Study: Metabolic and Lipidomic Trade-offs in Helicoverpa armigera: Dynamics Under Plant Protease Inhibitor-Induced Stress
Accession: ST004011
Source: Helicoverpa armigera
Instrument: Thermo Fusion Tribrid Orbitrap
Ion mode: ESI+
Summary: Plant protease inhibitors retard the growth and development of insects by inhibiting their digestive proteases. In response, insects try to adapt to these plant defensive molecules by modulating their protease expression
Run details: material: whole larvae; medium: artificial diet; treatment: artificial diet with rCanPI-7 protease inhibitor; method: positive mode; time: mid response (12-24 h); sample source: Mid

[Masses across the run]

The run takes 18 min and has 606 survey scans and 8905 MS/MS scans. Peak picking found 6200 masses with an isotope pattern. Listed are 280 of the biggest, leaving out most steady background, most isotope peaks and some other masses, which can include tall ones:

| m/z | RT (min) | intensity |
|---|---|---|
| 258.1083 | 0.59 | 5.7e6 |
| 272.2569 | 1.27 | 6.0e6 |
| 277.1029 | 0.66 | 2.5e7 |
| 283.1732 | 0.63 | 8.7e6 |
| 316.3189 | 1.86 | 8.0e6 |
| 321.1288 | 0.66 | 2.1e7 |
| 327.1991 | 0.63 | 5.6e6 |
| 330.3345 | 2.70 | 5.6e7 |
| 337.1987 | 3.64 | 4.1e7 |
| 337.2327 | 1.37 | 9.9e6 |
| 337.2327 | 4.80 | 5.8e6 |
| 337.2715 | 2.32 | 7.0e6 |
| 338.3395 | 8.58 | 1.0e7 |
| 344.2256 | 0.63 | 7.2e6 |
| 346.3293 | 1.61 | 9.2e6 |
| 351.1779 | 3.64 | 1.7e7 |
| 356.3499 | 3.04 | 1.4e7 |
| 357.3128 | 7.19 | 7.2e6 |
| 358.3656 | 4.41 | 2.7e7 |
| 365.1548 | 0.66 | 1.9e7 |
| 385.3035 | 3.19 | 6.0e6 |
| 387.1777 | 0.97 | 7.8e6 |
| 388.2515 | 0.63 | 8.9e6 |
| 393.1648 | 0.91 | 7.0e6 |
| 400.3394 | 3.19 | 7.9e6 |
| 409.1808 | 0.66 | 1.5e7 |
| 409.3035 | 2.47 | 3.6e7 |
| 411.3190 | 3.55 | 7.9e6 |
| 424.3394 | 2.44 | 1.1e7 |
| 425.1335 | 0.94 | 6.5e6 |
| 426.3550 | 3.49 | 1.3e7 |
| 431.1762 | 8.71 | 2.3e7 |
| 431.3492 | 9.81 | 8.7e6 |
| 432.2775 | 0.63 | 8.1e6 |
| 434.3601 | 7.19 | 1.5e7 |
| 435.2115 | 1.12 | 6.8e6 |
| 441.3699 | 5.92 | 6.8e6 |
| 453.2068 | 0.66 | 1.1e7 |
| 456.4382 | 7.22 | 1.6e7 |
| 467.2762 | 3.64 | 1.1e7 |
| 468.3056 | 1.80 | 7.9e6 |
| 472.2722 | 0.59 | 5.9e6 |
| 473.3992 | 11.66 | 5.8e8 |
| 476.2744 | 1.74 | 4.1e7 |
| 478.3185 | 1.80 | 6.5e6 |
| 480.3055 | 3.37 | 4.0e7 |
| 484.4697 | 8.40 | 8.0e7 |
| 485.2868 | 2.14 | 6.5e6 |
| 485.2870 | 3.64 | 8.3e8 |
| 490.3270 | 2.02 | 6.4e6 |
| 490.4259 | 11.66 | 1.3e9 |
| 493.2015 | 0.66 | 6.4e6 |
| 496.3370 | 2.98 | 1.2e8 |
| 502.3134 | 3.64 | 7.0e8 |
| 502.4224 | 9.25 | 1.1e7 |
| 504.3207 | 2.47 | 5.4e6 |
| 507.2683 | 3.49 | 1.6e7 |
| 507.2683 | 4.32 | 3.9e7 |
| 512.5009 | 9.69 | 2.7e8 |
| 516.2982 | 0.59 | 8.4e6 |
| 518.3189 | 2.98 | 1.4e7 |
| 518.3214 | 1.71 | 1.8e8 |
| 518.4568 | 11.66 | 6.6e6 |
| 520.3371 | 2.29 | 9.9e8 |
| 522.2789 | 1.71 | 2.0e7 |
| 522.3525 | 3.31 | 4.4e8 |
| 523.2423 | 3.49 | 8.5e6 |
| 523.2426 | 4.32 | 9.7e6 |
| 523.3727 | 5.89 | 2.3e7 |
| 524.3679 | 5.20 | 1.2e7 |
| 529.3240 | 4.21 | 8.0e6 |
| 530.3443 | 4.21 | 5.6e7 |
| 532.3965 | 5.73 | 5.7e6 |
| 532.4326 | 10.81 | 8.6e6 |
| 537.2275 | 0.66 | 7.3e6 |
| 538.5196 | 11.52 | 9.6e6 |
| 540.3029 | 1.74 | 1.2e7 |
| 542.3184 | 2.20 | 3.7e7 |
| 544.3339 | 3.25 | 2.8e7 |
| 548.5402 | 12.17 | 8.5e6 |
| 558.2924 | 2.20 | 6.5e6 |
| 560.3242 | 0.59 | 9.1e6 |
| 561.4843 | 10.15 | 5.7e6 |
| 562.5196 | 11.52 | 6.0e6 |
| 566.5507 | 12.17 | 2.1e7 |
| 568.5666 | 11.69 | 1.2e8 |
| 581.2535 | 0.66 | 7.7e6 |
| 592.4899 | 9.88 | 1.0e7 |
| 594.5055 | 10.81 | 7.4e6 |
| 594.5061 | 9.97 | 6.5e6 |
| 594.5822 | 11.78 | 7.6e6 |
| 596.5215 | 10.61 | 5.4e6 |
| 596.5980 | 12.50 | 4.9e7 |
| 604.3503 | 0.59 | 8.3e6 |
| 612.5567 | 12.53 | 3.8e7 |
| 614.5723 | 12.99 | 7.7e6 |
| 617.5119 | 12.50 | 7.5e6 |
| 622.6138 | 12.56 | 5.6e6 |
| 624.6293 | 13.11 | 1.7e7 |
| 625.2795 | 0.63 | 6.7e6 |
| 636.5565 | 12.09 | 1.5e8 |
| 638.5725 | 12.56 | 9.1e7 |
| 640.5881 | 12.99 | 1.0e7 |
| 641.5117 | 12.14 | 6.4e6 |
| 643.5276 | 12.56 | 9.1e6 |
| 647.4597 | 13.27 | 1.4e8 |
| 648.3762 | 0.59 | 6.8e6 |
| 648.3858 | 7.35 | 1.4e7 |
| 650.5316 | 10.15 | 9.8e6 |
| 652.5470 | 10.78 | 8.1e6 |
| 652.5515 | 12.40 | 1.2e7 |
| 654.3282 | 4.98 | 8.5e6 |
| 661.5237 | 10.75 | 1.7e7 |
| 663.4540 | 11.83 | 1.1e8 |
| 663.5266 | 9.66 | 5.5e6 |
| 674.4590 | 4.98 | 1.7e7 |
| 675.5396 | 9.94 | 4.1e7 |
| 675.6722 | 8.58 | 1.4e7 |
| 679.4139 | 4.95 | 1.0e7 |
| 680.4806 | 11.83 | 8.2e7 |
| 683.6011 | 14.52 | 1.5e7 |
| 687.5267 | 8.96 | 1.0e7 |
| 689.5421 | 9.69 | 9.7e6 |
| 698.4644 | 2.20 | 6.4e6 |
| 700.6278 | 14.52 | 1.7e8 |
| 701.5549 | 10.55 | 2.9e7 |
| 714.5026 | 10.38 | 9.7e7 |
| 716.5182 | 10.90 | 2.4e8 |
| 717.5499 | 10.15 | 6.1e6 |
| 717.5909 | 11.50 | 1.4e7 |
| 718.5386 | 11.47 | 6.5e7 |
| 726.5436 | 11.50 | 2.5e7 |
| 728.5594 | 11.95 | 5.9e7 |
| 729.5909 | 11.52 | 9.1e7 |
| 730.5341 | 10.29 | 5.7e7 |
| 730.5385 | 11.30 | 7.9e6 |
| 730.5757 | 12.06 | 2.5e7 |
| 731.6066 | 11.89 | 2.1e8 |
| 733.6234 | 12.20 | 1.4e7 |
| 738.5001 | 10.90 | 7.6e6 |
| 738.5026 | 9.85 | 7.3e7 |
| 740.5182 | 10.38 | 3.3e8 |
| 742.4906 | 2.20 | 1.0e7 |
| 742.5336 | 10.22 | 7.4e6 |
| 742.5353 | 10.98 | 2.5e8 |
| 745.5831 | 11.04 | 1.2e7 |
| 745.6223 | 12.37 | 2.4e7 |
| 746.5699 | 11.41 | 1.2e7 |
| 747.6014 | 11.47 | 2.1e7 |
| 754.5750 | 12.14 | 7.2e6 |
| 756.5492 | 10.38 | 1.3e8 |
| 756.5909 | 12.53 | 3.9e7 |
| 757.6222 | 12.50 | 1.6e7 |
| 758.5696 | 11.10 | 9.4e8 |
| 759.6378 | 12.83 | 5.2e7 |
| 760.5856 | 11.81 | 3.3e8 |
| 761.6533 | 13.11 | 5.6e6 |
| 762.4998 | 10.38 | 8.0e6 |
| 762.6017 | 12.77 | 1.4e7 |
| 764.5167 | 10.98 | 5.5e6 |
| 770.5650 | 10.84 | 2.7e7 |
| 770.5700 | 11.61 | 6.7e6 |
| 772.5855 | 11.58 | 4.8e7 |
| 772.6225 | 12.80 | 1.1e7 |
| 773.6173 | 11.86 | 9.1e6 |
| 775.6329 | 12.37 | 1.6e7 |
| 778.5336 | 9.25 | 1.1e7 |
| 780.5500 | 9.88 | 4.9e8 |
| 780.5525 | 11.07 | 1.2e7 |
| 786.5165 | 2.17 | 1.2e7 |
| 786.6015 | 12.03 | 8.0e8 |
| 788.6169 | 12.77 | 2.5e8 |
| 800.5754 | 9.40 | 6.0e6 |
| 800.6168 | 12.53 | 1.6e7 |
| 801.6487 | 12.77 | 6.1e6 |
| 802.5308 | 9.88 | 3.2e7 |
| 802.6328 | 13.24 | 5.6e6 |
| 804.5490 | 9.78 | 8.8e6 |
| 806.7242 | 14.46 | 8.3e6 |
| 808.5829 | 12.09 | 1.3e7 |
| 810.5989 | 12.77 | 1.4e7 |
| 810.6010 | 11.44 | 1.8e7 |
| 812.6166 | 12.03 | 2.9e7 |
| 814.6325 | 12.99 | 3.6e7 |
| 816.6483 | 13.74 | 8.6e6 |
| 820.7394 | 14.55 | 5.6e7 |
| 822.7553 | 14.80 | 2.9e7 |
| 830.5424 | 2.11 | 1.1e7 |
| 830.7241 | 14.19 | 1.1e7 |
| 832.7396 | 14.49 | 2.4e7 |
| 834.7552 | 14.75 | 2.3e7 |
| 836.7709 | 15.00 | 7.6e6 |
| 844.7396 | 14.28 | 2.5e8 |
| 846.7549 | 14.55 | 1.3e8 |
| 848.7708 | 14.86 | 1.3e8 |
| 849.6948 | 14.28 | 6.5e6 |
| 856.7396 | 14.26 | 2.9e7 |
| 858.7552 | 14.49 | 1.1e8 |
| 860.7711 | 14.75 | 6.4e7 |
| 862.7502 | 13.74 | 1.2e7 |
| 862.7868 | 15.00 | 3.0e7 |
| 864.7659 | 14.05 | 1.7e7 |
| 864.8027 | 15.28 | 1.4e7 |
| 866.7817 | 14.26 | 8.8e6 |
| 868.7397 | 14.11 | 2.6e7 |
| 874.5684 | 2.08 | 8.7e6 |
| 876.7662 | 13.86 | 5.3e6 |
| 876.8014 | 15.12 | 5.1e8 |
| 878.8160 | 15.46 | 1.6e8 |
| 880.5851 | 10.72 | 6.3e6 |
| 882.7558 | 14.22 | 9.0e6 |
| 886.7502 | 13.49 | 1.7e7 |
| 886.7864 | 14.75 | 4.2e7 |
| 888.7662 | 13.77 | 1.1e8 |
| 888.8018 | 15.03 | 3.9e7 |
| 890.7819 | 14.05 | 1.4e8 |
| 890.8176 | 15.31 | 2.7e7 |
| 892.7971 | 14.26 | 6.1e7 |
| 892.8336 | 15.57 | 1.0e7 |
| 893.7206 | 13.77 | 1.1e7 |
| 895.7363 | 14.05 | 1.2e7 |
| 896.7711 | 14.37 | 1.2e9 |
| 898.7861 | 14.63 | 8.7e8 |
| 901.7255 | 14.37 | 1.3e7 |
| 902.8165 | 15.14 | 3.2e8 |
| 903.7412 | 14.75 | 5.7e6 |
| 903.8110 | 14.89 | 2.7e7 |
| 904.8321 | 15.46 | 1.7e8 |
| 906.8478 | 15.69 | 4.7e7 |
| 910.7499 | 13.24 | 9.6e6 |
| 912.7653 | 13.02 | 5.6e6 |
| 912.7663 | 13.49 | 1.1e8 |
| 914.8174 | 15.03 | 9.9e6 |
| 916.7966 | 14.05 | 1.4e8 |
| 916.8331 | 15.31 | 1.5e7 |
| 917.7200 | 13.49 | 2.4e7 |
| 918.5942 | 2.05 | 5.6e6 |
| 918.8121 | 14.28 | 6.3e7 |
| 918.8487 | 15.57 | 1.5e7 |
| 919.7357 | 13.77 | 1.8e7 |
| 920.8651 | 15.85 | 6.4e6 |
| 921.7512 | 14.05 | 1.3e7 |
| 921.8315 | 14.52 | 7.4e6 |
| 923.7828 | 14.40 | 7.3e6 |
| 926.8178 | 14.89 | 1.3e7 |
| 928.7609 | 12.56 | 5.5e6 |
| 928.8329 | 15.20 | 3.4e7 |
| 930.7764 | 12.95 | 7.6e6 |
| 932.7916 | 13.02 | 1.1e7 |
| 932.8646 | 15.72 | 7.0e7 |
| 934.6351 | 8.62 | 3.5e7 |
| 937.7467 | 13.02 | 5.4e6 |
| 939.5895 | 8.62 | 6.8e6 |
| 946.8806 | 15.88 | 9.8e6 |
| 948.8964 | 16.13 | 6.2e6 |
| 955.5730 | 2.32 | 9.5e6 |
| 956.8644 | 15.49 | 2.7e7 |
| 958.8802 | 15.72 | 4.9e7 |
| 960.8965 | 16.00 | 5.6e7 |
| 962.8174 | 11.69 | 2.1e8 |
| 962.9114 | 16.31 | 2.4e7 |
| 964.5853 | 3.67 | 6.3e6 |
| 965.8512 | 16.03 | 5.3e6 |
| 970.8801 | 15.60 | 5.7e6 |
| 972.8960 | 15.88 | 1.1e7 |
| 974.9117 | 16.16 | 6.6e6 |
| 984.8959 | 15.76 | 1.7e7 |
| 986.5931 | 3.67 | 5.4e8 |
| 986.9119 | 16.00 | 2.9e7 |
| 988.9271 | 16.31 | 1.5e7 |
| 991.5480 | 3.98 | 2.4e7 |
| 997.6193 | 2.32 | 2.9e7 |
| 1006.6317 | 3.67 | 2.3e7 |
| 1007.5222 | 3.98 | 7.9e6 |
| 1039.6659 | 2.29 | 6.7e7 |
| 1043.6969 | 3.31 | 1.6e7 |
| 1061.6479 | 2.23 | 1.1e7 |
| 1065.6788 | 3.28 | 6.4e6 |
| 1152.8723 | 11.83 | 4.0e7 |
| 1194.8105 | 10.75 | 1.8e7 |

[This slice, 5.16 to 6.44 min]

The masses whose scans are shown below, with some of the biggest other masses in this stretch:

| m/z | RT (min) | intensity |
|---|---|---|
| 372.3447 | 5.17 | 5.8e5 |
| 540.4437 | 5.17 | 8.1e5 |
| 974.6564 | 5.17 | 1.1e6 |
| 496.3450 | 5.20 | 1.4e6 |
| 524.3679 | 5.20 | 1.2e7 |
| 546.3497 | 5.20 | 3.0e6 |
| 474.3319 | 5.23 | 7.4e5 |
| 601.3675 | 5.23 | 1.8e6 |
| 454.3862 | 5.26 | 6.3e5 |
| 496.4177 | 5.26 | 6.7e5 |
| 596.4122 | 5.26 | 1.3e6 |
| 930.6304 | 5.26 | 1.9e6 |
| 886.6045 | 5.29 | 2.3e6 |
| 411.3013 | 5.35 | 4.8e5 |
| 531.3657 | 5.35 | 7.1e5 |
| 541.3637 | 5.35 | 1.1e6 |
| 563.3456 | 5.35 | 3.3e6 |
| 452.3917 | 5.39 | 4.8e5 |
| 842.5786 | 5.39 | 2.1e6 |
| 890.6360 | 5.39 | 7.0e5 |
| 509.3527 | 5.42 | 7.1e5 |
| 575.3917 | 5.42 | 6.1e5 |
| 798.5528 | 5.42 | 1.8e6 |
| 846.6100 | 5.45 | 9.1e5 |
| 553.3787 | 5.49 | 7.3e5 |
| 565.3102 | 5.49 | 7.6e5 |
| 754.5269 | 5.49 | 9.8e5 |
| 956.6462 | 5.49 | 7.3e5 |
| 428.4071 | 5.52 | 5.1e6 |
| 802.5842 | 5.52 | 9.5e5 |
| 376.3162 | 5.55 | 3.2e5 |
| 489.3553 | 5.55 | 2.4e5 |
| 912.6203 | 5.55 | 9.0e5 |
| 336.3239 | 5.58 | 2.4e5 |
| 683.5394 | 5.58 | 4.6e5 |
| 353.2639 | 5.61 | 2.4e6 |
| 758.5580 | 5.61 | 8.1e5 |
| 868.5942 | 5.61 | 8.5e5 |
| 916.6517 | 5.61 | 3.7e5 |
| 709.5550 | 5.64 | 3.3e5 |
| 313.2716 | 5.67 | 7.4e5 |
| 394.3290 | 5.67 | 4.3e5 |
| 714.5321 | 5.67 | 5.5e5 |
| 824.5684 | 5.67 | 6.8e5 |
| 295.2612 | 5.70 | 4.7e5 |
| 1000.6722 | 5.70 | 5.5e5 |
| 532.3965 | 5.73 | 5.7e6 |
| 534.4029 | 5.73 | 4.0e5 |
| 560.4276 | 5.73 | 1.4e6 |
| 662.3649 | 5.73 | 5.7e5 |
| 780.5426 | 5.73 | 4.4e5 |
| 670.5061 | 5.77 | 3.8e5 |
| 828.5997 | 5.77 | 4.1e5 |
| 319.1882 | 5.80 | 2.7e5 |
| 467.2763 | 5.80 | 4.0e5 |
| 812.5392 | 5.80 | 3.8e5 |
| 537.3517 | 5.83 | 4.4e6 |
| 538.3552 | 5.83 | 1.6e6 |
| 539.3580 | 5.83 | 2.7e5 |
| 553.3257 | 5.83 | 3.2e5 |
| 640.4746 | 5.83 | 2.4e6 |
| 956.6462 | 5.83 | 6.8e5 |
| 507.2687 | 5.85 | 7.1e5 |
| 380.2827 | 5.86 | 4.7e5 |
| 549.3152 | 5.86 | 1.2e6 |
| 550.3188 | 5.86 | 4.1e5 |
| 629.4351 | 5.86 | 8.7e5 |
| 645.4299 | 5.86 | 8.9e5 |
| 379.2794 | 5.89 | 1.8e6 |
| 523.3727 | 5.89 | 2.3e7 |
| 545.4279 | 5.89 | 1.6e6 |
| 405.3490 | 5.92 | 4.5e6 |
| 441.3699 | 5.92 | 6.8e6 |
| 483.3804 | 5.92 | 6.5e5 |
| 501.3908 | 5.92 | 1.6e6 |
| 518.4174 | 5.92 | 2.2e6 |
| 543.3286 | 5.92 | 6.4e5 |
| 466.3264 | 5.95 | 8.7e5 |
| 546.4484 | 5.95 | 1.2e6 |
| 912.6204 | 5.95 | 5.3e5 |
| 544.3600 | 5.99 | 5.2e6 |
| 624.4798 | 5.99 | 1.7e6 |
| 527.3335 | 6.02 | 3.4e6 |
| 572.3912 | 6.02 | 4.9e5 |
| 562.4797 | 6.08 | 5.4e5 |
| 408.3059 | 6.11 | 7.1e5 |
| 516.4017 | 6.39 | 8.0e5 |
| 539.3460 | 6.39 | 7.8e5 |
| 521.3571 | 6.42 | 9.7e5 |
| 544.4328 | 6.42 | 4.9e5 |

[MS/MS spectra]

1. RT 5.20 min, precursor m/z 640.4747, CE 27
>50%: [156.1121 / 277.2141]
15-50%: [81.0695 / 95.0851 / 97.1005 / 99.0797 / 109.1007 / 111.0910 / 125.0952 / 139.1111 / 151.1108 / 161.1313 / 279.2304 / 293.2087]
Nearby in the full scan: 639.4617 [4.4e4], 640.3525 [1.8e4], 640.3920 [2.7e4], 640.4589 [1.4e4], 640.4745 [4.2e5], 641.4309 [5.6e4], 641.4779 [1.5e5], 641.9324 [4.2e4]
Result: Tentative composition C36H66NO8+.
Peak assignments: m/z 293.2087 C18H29O3+; m/z 279.2304 C18H31O2+; m/z 277.2141 C18H29O2+; m/z 161.1313 C12H17+; m/z 151.1108 C10H15O+; m/z 139.1111 C9H15O+; m/z 125.0952 C8H13O+; m/z 109.1007 C8H13+; m/z 99.0797 C6H11O+; m/z 97.1005 C7H13+; m/z 95.0851 C7H11+; m/z 81.0695 C6H9+

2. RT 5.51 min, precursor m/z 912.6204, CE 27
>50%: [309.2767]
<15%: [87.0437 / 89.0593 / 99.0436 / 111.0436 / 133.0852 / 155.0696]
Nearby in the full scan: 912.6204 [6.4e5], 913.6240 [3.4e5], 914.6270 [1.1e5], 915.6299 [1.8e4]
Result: Tentative composition C44H91NNaO16+. This ion alone may not settle the call.
Peak assignments: m/z 133.0852 C6H13O3+; m/z 89.0593 C4H9O2+

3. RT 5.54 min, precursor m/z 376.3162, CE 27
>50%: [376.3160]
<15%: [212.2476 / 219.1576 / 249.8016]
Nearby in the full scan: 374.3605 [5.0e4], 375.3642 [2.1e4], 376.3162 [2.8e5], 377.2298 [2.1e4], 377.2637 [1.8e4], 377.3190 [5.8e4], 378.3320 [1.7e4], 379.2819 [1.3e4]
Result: The ion is C22H43NNaO2+. This ion alone may not settle the call.

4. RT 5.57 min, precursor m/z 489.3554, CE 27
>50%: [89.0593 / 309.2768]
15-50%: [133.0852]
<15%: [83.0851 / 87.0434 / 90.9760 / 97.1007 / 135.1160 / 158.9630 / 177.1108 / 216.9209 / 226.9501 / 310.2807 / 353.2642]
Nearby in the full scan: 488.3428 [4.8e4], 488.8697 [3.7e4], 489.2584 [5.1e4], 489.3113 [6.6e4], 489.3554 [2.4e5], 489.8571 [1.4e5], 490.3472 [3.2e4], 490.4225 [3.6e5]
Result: Small ions: 135.1160 C10H15+, 97.1007 C7H13+, 89.0593 C4H9O2+, 87.0434 C4H7O2+. Often a marker: 89.0593 (polyethylene glycol unit); isomers are possible. The spectrum may be mixed.

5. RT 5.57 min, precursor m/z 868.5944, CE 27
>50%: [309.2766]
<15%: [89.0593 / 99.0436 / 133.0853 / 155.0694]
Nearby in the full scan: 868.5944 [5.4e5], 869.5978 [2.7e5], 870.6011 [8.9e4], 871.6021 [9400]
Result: Tentative composition C42H87NNaO15+. This ion alone may not settle the call.
Peak assignments: m/z 133.0853 C6H13O3+; m/z 89.0593 C4H9O2+

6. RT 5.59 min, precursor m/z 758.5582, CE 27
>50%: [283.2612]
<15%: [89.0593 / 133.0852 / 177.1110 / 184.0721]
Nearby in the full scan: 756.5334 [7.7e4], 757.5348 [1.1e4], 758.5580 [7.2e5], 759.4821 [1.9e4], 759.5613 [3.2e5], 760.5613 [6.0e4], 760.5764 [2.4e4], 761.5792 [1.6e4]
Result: [M+NH4]+ of C38H76O13; probably CCCCCCCCCCCCCCCC(=O)OCCOCCOCCOCCOCCOCCOCCOCCOCCOCCOCCO or a near isomer.
Peak assignments: m/z 283.2612 C18H35O2+; m/z 133.0852 C6H13O3+; m/z 89.0593 C4H9O2+

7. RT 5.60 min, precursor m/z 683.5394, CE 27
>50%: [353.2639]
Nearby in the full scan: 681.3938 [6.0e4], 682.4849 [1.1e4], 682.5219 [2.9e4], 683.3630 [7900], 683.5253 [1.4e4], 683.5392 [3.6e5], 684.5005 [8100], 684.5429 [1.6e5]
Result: The ion is C38H76NaO8+. A better scan would help confirm this.

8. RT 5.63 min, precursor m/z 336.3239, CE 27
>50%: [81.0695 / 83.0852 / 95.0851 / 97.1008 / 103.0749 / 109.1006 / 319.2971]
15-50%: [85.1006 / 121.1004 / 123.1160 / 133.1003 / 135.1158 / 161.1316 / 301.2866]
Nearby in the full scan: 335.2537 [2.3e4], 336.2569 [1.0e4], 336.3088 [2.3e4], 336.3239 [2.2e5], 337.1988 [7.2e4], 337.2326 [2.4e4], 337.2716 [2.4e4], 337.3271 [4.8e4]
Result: Tentative composition C22H42NO+.
Peak assignments: m/z 319.2971 C22H39O+ loss of NH3; m/z 301.2866 C22H37+ loss of H2O + NH3; m/z 161.1316 C12H17+; m/z 135.1158 C10H15+; m/z 133.1003 C10H13+; m/z 123.1160 C9H15+; m/z 121.1004 C9H13+; m/z 109.1006 C8H13+; m/z 97.1008 C7H13+; m/z 95.0851 C7H11+; m/z 85.1006 C6H13+; m/z 83.0852 C6H11+; m/z 81.0695 C6H9+

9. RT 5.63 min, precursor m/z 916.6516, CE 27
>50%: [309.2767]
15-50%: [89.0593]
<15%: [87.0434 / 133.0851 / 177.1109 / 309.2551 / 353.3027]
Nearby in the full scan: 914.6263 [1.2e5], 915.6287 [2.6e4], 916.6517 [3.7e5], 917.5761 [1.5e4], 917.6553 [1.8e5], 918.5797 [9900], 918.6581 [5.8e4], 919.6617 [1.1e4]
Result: [M+NH4]+ of C46H90O16; probably CCCCCCCCC=CCCCCCCCC(=O)OCCOCCOCCOCCOCCOCCOCCOCCOCCOCCOCCOCCOCCOCCO or a near isomer.
Peak assignments: m/z 309.2767 C20H37O2+; m/z 133.0851 C6H13O3+; m/z 89.0593 C4H9O2+

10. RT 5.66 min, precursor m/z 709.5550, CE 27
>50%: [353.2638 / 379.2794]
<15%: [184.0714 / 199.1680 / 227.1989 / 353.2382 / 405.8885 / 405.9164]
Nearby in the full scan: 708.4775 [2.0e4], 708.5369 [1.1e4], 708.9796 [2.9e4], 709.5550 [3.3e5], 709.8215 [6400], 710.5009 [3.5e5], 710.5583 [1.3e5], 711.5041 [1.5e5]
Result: Tentative formulas, best first: C42H78O6P+ 0.41.

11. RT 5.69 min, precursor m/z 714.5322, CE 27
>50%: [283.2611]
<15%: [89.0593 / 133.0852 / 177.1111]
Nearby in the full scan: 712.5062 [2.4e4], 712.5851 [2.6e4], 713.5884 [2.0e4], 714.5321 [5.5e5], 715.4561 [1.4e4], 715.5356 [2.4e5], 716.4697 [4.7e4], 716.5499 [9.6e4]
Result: Likely formula C36H72O12 ([M+NH4]+, ion C36H76NO12+). Likely class: Fatty Acyls. A better scan would help confirm this.
Ranked candidates for C36H72O12 [M+NH4]+: CCCCCCCCCCCCCCCC(=O)OCCOCCOCCOCCOCCOCCOCCOCCOCCOCCO, p=0.41; not listed, p=0.59
Peak assignments: m/z 283.2611 C18H35O2+; m/z 133.0852 C6H13O3+; m/z 89.0593 C4H9O2+

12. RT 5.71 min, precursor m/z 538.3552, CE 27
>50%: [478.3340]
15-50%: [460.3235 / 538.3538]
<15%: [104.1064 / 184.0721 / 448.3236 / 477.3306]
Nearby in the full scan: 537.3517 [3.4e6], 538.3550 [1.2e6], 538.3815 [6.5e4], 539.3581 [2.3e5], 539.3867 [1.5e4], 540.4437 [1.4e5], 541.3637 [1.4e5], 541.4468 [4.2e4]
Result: Tentative formulas, best first: C26H52NO10+ 0.22. Neutral losses: C2H4O2 to 478.3340.

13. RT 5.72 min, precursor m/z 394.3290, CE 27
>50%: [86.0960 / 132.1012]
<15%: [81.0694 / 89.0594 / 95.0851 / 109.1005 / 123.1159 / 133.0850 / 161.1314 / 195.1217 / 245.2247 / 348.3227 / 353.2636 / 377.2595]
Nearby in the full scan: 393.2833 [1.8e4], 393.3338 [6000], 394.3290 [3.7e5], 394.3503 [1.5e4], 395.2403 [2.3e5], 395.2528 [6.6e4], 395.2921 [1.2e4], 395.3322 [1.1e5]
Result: Probably FA 18:2 amide of leucine, C24H43NO3, as [M+H]+.
Peak assignments: m/z 348.3227 C23H42NO+ loss of CH2O2; m/z 132.1012 C6H14NO2+; m/z 95.0851 C7H11+; m/z 86.0960 C5H12N+

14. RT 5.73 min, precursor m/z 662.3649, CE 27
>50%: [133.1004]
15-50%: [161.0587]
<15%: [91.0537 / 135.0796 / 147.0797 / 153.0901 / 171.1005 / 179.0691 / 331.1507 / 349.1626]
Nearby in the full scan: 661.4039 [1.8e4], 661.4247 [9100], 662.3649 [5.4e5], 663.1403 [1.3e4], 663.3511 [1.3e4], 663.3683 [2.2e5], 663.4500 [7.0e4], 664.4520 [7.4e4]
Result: Tentative formulas, best first: C28H56NO16+ 0.15. Small ions: 133.1004 C10H13+.

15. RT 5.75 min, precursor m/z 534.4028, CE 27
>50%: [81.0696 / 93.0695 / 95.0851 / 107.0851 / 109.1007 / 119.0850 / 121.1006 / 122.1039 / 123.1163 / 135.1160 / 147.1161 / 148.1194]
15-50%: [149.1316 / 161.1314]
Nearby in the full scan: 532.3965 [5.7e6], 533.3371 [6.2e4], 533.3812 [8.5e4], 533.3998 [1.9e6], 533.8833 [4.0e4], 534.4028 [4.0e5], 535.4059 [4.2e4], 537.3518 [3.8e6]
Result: Small ions: 149.1316 C11H17+, 147.1161 C11H15+, 135.1160 C10H15+, 123.1163 C9H15+, 121.1006 C9H13+, 119.0850 C9H11+, 109.1007 C8H13+, 107.0851 C8H11+, 95.0851 C7H11+, 93.0695 C7H9+, 81.0696 C6H9+.

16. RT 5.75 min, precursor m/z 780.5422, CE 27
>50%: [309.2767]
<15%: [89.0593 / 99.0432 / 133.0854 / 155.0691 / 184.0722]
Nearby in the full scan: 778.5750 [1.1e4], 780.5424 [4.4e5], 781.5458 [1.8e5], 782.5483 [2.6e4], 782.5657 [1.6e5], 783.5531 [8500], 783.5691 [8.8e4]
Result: Likely formula C40H74O13 ([M+NH4]+, ion C40H78NO13+). A better scan would help confirm this.
Peak assignments: m/z 309.2767 C20H37O2+; m/z 133.0854 C6H13O3+

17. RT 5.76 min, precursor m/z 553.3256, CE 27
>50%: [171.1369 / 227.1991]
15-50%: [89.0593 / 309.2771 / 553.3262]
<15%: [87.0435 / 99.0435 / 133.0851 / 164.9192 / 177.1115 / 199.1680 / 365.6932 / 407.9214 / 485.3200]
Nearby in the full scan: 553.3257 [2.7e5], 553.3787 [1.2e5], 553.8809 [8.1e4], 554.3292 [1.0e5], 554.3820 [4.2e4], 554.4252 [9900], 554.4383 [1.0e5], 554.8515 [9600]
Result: Likely formula C32H50O5 ([M+K]+, ion C32H50KO5+). This ion alone may not settle the call.
Peak assignments: m/z 553.3262 C32H50KO5+ precursor; m/z 309.2771 C20H37O2+; m/z 227.1991 C14H27O2+; m/z 199.1680 C12H23O2+; m/z 171.1369 C10H19O2+; m/z 99.0435 C5H7O2+; m/z 87.0435 C4H7O2+

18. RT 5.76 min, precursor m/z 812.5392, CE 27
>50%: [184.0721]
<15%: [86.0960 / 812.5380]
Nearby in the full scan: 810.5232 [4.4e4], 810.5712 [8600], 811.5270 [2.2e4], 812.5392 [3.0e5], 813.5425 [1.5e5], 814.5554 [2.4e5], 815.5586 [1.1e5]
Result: Probably PC 36:5;O2, C44H78NO10P, as [M+H]+.
Peak assignments: m/z 812.5380 C44H79NO10P+ precursor; m/z 184.0721 C5H15NO4P+

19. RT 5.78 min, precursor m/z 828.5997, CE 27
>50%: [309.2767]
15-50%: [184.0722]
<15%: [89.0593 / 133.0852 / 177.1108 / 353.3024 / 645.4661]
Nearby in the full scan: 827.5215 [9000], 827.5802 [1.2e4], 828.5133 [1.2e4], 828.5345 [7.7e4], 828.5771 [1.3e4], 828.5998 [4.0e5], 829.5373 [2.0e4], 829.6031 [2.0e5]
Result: [M+NH4]+ of C42H82O14; a weak lead is CCCCCCCCC=CCCCCCCCC(=O)OCCOCCOCCOCCOCCOCCOCCOCCOCCOCCOCCOCCO or something close to it.
Peak assignments: m/z 309.2767 C20H37O2+; m/z 133.0852 C6H13O3+; m/z 89.0593 C4H9O2+

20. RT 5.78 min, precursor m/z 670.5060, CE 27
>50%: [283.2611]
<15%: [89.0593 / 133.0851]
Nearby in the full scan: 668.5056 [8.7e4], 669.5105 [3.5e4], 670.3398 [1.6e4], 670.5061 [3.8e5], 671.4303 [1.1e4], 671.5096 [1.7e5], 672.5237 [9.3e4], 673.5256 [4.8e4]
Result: [M+NH4]+ of C34H68O11; a weak lead is CCCCCCCCCCCCCCCC(=O)OCCOCCOCCOCCOCCOCCOCCOCCOCCO or something close to it. Likely class: Fatty Acyls.
Peak assignments: m/z 283.2611 C18H35O2+; m/z 133.0851 C6H13O3+; m/z 89.0593 C4H9O2+

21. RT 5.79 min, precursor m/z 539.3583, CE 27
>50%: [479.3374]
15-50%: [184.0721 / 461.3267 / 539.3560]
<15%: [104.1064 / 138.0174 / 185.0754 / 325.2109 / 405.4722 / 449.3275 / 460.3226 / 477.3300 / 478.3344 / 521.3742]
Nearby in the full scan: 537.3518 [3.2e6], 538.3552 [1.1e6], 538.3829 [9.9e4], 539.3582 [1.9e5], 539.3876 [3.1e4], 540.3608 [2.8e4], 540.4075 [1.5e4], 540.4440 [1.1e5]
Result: Neutral losses: C2H4O2 to 479.3374. Small ions: 104.1064 C5H14NO+.

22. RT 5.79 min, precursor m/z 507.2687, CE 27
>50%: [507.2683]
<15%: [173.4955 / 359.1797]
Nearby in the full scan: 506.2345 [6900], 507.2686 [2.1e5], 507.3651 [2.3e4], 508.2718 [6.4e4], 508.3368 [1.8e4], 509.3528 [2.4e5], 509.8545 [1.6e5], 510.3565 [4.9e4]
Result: Tentative composition C29H40NaO6+. This ion alone may not settle the call.

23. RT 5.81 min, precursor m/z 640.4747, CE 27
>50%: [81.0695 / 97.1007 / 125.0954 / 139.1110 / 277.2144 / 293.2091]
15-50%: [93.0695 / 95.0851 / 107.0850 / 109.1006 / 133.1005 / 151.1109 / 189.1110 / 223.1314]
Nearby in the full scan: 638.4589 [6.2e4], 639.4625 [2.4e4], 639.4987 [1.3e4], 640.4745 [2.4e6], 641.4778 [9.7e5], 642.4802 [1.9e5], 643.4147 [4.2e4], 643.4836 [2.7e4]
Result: Tentative composition C36H66NO8+.
Peak assignments: m/z 293.2091 C18H29O3+; m/z 277.2144 C18H29O2+; m/z 223.1314 C13H19O3+; m/z 189.1110 C9H17O4+; m/z 151.1109 C10H15O+; m/z 139.1110 C9H15O+; m/z 133.1005 C10H13+; m/z 125.0954 C8H13O+; m/z 109.1006 C8H13+; m/z 107.0850 C8H11+; m/z 97.1007 C7H13+; m/z 95.0851 C7H11+; m/z 93.0695 C7H9+; m/z 81.0695 C6H9+

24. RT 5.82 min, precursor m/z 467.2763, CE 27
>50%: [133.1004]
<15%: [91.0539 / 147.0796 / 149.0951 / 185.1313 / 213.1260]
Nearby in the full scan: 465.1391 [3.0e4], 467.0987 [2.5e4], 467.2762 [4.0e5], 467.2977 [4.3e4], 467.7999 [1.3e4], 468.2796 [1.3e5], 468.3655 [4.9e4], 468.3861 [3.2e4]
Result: Tentative composition C29H39O5+.
Ranked candidates for C29H40O6 [M+H-H2O]+: CCCc1ccc(C2OC(C(O)CO)C3OC(c4ccc(CCC)cc4)OC(CCC)C3O2)cc1, p=0.23; not listed, p=0.77
Peak assignments: m/z 147.0796 C10H11O+; m/z 133.1004 C10H13+

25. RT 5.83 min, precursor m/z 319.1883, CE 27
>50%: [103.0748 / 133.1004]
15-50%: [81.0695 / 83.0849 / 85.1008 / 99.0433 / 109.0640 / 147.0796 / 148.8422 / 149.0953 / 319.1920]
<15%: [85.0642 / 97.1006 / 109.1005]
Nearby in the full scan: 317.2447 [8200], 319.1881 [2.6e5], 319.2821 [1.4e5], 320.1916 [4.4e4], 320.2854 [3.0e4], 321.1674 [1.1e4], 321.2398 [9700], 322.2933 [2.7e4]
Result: Likely formula C19H26O4 ([M+H]+, ion C19H27O4+).
Peak assignments: m/z 319.1920 C19H27O4+ precursor; m/z 149.0953 C10H13O+ loss of C9H14O3; m/z 147.0796 C10H11O+ loss of C9H16O3; m/z 133.1004 C10H13+ loss of C9H14O4; m/z 109.1005 C8H13+; m/z 109.0640 C7H9O+; m/z 103.0748 C5H11O2+; m/z 99.0433 C5H7O2+; m/z 97.1006 C7H13+; m/z 85.1008 C6H13+; m/z 85.0642 C5H9O+; m/z 83.0849 C6H11+; m/z 81.0695 C6H9+

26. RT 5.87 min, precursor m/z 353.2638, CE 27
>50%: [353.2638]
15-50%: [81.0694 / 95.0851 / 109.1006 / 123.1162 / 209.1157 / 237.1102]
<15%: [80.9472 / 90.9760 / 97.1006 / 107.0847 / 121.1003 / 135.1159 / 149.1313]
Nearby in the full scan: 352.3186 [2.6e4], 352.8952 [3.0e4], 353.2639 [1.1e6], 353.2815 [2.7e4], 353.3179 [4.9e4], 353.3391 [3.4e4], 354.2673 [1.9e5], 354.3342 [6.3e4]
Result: Tentative composition C19H38NaO4+.
Peak assignments: m/z 353.2638 C19H38NaO4+ precursor; m/z 209.1157 C10H18NaO3+ loss of C9H20O; m/z 149.1313 C11H17+; m/z 135.1159 C10H15+; m/z 123.1162 C9H15+; m/z 121.1003 C9H13+; m/z 109.1006 C8H13+; m/z 107.0847 C8H11+; m/z 97.1006 C7H13+; m/z 95.0851 C7H11+; m/z 81.0694 C6H9+

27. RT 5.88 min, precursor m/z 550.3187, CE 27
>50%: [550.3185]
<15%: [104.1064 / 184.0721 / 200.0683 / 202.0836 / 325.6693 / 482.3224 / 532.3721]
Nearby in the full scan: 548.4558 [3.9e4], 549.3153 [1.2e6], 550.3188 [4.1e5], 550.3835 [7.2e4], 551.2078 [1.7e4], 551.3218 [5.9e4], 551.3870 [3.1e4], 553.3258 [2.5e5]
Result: Tentative formulas, best first: C28H49NNaO6S+ 0.09. Small ions: 104.1064 C5H14NO+. Often a marker: 104.1064 (choline); isomers are possible.

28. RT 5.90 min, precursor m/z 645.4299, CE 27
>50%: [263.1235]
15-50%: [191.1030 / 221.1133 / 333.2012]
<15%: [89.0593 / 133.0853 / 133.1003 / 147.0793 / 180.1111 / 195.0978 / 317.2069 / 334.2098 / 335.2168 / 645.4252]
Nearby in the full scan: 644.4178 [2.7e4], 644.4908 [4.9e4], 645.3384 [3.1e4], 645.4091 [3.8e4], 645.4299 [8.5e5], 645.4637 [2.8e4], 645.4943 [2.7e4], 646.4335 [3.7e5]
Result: Tentative composition C36H62NaO8+. This ion alone may not settle the call.
Peak assignments: m/z 645.4252 C36H62NaO8+ precursor; m/z 335.2168 C18H32NaO4+; m/z 333.2012 C18H30NaO4+; m/z 263.1235 C13H20NaO4+; m/z 221.1133 C11H18NaO3+; m/z 195.0978 C9H16NaO3+; m/z 191.1030 C10H16NaO2+; m/z 147.0793 C10H11O+; m/z 133.1003 C10H13+

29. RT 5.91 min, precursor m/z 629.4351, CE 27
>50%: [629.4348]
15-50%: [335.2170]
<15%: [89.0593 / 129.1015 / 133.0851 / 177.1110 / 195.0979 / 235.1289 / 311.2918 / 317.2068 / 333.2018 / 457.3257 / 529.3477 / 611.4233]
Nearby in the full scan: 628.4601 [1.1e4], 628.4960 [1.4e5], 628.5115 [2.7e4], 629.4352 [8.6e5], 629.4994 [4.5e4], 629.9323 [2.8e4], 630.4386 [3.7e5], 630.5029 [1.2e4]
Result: Tentative formulas, best first: C33H61N2O9+ 0.30. Neutral losses: H2O to 611.4233. Small ions: 89.0593 C4H9O2+.

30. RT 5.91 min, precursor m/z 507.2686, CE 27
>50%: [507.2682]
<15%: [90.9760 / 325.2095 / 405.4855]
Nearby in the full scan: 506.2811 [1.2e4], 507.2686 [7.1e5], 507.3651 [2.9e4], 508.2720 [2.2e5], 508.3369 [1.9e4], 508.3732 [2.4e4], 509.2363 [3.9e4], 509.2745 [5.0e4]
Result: The ion is C29H40NaO6+. This ion alone may not settle the call.

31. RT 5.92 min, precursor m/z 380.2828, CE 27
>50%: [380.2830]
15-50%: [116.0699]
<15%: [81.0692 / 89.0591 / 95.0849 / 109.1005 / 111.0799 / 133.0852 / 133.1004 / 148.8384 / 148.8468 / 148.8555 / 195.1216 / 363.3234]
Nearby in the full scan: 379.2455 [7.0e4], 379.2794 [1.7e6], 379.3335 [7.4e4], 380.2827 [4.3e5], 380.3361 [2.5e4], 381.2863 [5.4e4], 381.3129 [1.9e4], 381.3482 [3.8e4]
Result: Small ions: 133.1004 C10H13+, 116.0699 C5H10NO2+, 109.1005 C8H13+, 95.0849 C7H11+, 89.0591 C4H9O2+. Often a marker: 89.0591 (polyethylene glycol unit); isomers are possible.

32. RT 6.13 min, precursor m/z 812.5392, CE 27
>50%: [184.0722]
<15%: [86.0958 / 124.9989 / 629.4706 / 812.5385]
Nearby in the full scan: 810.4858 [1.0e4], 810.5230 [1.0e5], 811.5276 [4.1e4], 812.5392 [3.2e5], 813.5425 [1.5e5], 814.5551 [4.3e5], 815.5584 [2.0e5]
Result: [M+H]+ of C44H78NO10P; a weak lead is CCCCCC=CCC1OC1CCCCCCCC(=O)OC(COC(=O)CCCCCCCCc1oc(CCC)c(C)c1C)COP(=O)([O-])OCC[N+](C)(C)C or something close to it. Likely class: Glycerophospholipids.
Peak assignments: m/z 812.5385 C44H79NO10P+ precursor; m/z 184.0722 C5H15NO4P+

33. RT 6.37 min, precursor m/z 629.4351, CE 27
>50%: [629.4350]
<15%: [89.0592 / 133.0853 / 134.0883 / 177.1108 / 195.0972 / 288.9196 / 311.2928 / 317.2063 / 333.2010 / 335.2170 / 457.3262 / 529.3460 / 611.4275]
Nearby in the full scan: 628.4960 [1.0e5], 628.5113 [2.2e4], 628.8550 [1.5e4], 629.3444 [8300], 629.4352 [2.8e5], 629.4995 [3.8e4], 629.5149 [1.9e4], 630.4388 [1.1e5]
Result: Likely formula C36H62O7 ([M+Na]+, ion C36H62NaO7+).
Peak assignments: m/z 629.4350 C36H62NaO7+ precursor; m/z 611.4275 C36H60NaO6+ loss of H2O; m/z 529.3460 C30H50NaO6+ loss of C6H12O; m/z 333.2010 C18H30NaO4+; m/z 317.2063 C18H30NaO3+; m/z 311.2928 C20H39O2+; m/z 195.0972 C9H16NaO3+

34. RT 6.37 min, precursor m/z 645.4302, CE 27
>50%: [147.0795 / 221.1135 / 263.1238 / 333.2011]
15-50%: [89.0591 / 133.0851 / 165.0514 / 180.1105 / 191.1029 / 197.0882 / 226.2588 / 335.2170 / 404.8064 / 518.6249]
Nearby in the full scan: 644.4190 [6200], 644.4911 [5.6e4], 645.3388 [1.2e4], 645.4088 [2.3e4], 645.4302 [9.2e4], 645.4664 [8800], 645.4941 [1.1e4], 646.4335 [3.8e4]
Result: Tentative composition C36H62NaO8+. This ion alone may not settle the call.
Peak assignments: m/z 333.2011 C18H30NaO4+; m/z 263.1238 C13H20NaO4+; m/z 221.1135 C11H18NaO3+; m/z 191.1029 C10H16NaO2+; m/z 165.0514 C7H10NaO3+; m/z 147.0795 C10H11O+

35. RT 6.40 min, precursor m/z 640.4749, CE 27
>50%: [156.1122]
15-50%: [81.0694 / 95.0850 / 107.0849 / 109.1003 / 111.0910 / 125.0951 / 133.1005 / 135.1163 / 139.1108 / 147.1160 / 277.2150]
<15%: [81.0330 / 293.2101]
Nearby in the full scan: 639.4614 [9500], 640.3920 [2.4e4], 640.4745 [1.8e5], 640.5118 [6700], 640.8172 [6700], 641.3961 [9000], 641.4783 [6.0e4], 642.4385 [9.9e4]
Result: Small ions: 147.1160 C11H15+, 135.1163 C10H15+, 133.1005 C10H13+, 111.0910 C6H11N2+, 107.0849 C8H11+, 95.0850 C7H11+, 81.0694 C6H9+.

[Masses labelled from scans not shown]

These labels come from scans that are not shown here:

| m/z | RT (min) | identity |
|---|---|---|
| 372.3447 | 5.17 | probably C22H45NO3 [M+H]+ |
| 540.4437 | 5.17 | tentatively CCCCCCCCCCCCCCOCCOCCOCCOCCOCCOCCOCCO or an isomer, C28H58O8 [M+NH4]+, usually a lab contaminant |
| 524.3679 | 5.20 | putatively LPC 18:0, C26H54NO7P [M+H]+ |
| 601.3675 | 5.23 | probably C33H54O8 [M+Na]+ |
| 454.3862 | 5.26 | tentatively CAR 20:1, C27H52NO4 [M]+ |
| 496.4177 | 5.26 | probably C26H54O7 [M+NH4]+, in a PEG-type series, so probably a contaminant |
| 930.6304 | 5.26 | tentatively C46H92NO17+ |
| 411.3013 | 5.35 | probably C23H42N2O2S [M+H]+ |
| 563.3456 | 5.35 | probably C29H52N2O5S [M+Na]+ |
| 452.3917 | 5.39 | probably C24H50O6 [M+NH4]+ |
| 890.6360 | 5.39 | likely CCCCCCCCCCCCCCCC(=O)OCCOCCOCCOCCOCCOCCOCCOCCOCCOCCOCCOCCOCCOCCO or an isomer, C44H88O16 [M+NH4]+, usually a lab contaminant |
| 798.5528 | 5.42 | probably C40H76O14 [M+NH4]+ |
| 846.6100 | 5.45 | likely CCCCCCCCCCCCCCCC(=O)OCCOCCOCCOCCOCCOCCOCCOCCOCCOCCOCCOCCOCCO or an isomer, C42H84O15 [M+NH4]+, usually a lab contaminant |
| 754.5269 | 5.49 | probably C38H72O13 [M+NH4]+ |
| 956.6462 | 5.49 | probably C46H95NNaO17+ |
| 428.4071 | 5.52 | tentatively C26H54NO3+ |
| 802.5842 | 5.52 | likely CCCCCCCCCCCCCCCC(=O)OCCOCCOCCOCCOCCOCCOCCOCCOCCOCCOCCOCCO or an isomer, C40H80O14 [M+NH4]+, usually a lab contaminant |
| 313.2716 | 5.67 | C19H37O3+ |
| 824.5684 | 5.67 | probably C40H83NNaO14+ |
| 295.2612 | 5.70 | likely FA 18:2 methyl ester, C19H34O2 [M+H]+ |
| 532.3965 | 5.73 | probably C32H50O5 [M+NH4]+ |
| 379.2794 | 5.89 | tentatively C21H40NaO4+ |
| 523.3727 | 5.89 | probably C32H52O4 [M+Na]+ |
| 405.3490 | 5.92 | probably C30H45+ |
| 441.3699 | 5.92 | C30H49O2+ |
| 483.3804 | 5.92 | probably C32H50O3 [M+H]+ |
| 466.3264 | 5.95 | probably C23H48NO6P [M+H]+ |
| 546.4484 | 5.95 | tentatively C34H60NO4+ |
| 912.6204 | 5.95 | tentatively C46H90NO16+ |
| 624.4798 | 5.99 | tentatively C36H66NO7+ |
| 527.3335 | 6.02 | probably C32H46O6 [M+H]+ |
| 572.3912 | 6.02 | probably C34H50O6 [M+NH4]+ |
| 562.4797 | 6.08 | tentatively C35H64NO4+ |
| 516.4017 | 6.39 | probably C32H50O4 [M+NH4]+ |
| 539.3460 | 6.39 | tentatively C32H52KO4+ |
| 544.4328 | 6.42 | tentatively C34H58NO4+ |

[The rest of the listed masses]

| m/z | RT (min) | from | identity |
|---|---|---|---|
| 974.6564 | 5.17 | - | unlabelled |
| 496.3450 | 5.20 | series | likely an ethoxylated polymer, one of a series with steps of C2H4O |
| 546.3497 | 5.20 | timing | probably [M+Na]+ of the molecule that gives 524.3679 (putatively LPC 18:0) |
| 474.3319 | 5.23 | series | likely an ethoxylated polymer, one of a series with steps of C2H4O |
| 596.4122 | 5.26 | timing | probably [M+NH4]+ of the molecule that gives 601.3675 (C33H54O8) |
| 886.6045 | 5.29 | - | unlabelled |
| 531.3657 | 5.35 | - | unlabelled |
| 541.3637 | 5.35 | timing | probably [M+H]+ of the molecule that gives 563.3456 (C29H52N2O5S) |
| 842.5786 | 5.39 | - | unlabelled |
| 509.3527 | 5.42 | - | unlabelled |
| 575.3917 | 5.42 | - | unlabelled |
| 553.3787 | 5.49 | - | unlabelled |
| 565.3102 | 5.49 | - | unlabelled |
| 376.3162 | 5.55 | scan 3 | probably C22H43NNaO2+ |
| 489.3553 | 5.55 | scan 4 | unlabelled |
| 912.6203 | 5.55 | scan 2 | tentatively C44H91NNaO16+ |
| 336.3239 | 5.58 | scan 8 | tentatively C22H42NO+ |
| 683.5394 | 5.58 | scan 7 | probably C38H76NaO8+ |
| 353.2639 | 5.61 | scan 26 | tentatively C19H38NaO4+ |
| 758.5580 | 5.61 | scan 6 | likely CCCCCCCCCCCCCCCC(=O)OCCOCCOCCOCCOCCOCCOCCOCCOCCOCCOCCO or an isomer, C38H76O13 [M+NH4]+, usually a lab contaminant |
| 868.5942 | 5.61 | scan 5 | tentatively C42H87NNaO15+ |
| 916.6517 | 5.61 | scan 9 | likely CCCCCCCCC=CCCCCCCCC(=O)OCCOCCOCCOCCOCCOCCOCCOCCOCCOCCOCCOCCOCCOCCO or an isomer, C46H90O16 [M+NH4]+, usually a lab contaminant |
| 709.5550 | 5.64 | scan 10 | unlabelled |
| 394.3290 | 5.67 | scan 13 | likely FA 18:2 amide of leucine, C24H43NO3 [M+H]+ |
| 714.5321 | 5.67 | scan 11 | probably C36H72O12 [M+NH4]+ |
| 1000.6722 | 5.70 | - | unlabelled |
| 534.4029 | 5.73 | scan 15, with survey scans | probably an isotope peak of 532.3965 |
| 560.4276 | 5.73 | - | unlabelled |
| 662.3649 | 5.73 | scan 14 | unlabelled |
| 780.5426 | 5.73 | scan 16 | probably C40H74O13 [M+NH4]+ |
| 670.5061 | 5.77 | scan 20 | tentatively CCCCCCCCCCCCCCCC(=O)OCCOCCOCCOCCOCCOCCOCCOCCOCCO or an isomer, C34H68O11 [M+NH4]+, usually a lab contaminant |
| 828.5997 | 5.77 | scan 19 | tentatively CCCCCCCCC=CCCCCCCCC(=O)OCCOCCOCCOCCOCCOCCOCCOCCOCCOCCOCCOCCO or an isomer, C42H82O14 [M+NH4]+, usually a lab contaminant |
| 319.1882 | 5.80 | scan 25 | probably C19H26O4 [M+H]+ |
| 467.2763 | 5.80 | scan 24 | tentatively C29H39O5+ |
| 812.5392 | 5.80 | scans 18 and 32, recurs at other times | likely PC 36:5;O2, C44H78NO10P [M+H]+ (perhaps background, or a peak's tail) |
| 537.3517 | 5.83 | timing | probably [M+Na]+ of the molecule that gives 553.3257 (C32H50O5) |
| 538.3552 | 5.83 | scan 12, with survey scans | probably an isotope peak of 537.3517 |
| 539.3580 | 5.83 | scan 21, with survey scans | probably an isotope peak of 537.3517 |
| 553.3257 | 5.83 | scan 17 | probably C32H50O5 [M+K]+ |
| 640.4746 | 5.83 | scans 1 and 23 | tentatively C36H66NO8+ |
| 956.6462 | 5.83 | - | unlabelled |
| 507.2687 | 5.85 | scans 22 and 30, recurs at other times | tentatively C29H40NaO6+ (perhaps background, or a peak's tail) |
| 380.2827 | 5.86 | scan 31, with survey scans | probably an isotope peak of 379.2794 |
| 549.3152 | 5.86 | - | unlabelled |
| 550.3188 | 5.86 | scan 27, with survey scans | probably an isotope peak of 549.3152 |
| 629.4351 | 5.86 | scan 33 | probably C36H62O7 [M+Na]+ |
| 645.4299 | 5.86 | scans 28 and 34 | tentatively C36H62NaO8+ |
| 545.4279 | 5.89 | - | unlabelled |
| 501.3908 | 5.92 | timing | probably [M+H]+ of the molecule that gives 523.3727 (C32H52O4) |
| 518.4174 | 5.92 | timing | probably [M+NH4]+ of the molecule that gives 523.3727 (C32H52O4) |
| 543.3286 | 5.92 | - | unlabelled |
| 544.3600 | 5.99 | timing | probably [M+NH4]+ of the molecule that gives 527.3335 (C32H46O6) |
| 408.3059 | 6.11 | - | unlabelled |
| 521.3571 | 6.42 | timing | probably [M+Na]+ of the molecule that gives 516.4017 (C32H50O4) |

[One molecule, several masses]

- At 5.20 min, 2 masses probably come from one molecule, putatively LPC 18:0 (C26H54NO7P): 524.3679 [M+H]+ and 546.3497 [M+Na]+.
- At 5.23 min, 2 masses probably come from one molecule, C33H54O8: 601.3675 [M+Na]+ and 596.4122 [M+NH4]+.
- At 5.35 min, 2 masses probably come from one molecule, C29H52N2O5S: 563.3456 [M+Na]+ and 541.3637 [M+H]+.
- At 5.83 min, 2 masses probably come from one molecule, C32H50O5: 553.3257 [M+K]+ and 537.3517 [M+Na]+.
- At 5.89 min, 3 masses probably come from one molecule, C32H52O4: 523.3727 [M+Na]+, 501.3908 [M+H]+ and 518.4174 [M+NH4]+.
- At 6.02 min, 2 masses probably come from one molecule, C32H46O6: 527.3335 [M+H]+ and 544.3600 [M+NH4]+.
- At 6.39 min, 2 masses probably come from one molecule, C32H50O4: 516.4017 [M+NH4]+ and 521.3571 [M+Na]+.